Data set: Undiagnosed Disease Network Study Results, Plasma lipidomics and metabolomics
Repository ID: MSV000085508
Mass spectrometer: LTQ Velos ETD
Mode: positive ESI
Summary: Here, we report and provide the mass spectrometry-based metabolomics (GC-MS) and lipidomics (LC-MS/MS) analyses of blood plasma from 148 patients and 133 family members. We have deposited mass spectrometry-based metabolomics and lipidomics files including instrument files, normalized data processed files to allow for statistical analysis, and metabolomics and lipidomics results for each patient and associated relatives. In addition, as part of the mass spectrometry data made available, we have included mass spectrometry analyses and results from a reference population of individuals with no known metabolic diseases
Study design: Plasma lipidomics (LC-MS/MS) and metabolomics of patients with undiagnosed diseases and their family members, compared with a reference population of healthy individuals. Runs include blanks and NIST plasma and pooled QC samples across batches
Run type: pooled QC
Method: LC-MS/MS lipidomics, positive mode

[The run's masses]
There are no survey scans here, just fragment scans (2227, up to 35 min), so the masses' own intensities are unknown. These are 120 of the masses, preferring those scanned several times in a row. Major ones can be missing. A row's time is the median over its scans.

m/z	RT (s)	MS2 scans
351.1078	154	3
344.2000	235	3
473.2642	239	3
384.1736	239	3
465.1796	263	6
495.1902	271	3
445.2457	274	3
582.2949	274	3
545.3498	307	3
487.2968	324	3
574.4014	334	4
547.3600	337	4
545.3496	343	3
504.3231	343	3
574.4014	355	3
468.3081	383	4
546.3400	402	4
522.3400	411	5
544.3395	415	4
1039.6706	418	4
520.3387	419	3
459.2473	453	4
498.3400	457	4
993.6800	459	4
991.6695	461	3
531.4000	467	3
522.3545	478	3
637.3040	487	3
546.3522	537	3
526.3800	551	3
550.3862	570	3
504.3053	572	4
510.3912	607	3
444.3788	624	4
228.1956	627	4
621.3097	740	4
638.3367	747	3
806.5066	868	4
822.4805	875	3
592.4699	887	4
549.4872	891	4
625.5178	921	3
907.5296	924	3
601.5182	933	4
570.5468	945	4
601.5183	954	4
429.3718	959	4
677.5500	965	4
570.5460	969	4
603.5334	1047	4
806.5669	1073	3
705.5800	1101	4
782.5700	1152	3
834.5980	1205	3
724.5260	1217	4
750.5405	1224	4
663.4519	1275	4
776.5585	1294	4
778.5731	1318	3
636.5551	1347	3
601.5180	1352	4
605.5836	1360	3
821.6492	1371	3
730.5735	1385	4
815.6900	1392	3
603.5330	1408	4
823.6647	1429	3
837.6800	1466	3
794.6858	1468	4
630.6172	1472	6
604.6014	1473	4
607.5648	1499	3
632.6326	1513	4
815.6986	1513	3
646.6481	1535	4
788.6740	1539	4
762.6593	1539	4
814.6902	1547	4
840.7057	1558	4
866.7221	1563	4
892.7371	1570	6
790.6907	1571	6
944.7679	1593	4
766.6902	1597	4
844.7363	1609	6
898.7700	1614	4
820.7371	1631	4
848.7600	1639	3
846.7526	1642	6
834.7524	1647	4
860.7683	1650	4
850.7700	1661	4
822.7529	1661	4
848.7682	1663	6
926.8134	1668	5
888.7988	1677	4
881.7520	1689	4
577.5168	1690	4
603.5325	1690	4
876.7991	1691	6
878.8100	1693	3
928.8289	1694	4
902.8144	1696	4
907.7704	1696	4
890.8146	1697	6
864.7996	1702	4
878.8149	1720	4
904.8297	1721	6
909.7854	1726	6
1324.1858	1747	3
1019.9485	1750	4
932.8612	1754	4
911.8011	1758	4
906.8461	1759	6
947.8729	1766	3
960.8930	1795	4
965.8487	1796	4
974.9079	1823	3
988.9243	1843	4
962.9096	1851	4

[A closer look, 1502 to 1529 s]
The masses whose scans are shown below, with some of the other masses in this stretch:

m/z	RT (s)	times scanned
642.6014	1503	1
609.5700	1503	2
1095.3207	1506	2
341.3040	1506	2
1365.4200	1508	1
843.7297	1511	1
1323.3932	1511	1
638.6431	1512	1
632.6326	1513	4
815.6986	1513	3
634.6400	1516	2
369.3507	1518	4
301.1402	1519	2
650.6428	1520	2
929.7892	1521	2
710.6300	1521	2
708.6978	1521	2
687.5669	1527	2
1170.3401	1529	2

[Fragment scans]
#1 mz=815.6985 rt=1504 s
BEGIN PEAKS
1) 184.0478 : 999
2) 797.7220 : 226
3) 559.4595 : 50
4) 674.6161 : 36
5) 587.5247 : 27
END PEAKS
Tentative composition C47H96N2O6P+.

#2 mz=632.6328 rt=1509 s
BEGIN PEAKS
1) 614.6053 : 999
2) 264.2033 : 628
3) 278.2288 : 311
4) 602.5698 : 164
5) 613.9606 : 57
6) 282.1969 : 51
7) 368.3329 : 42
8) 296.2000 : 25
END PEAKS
Tentative composition C42H82NO2+. This scan alone may not settle the call. Much of the strong signal is not assigned to this ion.

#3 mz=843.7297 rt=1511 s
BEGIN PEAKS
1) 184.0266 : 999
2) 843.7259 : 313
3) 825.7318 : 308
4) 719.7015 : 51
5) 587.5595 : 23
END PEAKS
Ion formula C49H100N2O6P+; adduct and structure open. This scan alone may not settle the call.

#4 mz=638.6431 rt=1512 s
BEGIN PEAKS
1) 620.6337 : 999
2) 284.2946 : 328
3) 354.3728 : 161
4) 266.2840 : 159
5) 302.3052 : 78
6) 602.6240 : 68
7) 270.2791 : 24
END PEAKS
Likely the lipid Cer 41:0;O2 (C41H83NO3, [M+H]+). (p = 0.82).
Assigned peaks: 620.6337 C41H82NO2+ (loss of H2O); 602.6240 C41H80NO+ (loss of 2 H2O); 354.3728 C23H48NO+; 302.3052 C18H40NO2+; 284.2946 C18H38NO+; 266.2840 C18H36N+

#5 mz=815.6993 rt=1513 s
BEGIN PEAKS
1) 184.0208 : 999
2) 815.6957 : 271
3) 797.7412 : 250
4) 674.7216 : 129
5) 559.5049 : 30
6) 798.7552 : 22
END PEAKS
Tentative composition C47H96N2O6P+. This scan alone may not settle the call. Much of the strong signal is not assigned to this ion.

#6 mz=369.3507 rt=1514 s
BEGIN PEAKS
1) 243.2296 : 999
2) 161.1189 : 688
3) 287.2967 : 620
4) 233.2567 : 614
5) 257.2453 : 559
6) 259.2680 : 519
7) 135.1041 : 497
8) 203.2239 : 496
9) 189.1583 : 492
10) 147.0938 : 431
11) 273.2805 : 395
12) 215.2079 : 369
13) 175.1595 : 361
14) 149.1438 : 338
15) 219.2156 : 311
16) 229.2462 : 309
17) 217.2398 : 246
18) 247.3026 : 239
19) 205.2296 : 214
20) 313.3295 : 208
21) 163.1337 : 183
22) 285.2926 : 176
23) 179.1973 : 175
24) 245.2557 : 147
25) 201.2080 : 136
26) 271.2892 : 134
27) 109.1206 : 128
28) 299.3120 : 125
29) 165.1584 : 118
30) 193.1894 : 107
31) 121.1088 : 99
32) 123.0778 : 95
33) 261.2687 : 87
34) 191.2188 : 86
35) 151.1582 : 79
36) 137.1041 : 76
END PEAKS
Ion formula C27H45+; adduct and structure open. This scan alone may not settle the call. Much of the strong signal is not assigned to this ion.

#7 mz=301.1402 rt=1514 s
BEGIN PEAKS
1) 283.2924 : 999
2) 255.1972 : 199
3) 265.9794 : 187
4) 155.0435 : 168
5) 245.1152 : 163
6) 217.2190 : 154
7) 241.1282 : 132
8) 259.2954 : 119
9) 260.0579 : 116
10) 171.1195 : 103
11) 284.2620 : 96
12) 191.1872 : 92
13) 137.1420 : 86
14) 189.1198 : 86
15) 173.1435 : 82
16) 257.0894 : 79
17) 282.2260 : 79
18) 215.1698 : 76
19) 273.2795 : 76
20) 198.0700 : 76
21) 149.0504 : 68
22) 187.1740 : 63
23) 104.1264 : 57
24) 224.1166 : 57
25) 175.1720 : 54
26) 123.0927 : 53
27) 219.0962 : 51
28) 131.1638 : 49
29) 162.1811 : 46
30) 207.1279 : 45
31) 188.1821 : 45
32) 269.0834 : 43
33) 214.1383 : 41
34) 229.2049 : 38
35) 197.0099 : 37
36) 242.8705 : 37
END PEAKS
Ion formula C16H22NaO4+; adduct and structure open. This ion alone may not settle the call. Much of the strong signal is not assigned to this ion.

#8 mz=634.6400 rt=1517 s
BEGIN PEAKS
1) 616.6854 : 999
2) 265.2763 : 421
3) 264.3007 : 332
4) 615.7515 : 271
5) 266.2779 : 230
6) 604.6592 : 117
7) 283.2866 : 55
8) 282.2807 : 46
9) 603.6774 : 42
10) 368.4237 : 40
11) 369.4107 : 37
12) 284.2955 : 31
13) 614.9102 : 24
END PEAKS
Tentative composition C42H82NO2+. The selected precursor is its M+2 isotope peak.

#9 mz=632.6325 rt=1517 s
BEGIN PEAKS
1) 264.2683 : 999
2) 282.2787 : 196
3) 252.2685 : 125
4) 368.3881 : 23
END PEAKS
[M+H-H2O]+ of Cer 18:1;O2/24:0, C42H83NO3 (rule-based lipid annotation).
Assigned peaks: 282.2787 C18H36NO+; 264.2683 C18H34N+; 252.2685 C17H34N+

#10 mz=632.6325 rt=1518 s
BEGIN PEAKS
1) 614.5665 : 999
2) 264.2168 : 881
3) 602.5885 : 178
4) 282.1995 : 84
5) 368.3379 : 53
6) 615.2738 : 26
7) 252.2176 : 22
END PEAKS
Tentative composition C42H82NO2+. This scan alone may not settle the call. Much of the strong signal is not assigned to this ion.

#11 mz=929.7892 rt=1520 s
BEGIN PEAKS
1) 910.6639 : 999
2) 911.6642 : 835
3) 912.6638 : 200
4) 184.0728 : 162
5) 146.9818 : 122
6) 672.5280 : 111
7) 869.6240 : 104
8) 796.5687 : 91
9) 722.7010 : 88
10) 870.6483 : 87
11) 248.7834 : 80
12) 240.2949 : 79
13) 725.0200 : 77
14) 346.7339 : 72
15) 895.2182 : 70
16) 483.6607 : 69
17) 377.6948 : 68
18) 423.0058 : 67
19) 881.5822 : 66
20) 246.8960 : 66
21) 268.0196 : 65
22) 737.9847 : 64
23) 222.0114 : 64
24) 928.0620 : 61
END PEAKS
Tentative composition C57H105N2O7+. This ion alone may not settle the call.

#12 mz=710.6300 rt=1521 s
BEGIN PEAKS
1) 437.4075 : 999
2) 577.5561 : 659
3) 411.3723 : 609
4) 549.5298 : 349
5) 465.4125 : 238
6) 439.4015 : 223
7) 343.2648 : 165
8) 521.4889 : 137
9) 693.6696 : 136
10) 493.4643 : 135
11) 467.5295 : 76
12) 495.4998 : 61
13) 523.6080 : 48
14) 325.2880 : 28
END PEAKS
Tentative composition C43H84NO6+. This scan alone may not settle the call.

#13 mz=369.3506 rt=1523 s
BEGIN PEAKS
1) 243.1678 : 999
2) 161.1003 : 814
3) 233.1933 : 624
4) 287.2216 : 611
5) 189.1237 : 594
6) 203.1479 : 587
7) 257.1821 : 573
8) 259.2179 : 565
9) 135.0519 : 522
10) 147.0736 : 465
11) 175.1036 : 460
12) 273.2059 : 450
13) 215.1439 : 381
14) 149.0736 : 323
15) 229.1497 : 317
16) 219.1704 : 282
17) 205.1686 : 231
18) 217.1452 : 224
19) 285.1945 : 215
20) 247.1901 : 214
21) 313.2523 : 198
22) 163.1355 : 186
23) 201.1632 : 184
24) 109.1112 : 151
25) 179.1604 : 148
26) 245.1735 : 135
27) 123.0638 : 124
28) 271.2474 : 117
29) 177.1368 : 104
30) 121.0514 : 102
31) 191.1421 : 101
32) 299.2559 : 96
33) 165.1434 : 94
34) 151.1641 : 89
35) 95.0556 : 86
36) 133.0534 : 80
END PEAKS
Tentative composition C27H45+. This scan alone may not settle the call. Much of the strong signal is not assigned to this ion.

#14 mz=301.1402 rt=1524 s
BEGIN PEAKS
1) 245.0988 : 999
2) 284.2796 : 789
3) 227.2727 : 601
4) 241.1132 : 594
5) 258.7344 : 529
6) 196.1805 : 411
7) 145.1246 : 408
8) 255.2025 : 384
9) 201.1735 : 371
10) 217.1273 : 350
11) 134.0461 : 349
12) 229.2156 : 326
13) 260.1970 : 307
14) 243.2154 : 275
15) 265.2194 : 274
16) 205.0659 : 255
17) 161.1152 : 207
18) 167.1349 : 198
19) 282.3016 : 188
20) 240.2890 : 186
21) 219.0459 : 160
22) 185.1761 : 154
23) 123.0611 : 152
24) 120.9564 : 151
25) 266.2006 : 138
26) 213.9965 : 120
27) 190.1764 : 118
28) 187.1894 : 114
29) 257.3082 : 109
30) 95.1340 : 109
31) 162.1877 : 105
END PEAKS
Ion formula C16H22NaO4+; adduct and structure open. This ion alone may not settle the call. Much of the strong signal is not assigned to this ion.

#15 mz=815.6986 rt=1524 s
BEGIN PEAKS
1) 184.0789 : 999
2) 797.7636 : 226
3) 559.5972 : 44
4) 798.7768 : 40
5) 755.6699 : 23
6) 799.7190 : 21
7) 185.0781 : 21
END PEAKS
Tentative composition C47H96N2O6P+. This scan alone may not settle the call. Much of the strong signal is not assigned to this ion.

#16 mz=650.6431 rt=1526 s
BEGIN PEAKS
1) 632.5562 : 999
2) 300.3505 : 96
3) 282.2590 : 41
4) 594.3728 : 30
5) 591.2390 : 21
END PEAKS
Ion formula C42H84NO3+; adduct and structure open. This scan alone may not settle the call. Much of the strong signal is not assigned to this ion.

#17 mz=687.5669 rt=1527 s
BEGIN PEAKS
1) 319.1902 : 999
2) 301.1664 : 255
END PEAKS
Tentative composition C45H76NaO3+. This scan alone may not settle the call.

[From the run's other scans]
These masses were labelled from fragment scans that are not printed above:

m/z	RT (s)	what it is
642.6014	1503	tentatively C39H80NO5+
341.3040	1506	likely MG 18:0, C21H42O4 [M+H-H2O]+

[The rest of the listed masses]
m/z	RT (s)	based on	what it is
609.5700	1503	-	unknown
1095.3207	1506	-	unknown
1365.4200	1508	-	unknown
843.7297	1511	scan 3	probably C49H100N2O6P+
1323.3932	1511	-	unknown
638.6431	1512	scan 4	likely Cer 41:0;O2, C41H83NO3 [M+H]+
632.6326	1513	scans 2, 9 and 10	Cer 18:1;O2/24:0, C42H83NO3 [M+H-H2O]+
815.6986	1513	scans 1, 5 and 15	tentatively C47H96N2O6P+
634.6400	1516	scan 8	perhaps an isotope peak of C42H82NO2+
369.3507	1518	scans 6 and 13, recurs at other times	probably C27H45+ (the spectrum may be mixed) (perhaps background, or a peak's tail)
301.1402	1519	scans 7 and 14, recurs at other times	probably C16H22NaO4+ (the spectrum may be mixed) (perhaps background, or a peak's tail)
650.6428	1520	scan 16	probably C42H84NO3+ (the spectrum may be mixed)
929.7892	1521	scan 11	tentatively C57H105N2O7+
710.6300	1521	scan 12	tentatively C43H84NO6+
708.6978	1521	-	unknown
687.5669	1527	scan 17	tentatively C45H76NaO3+
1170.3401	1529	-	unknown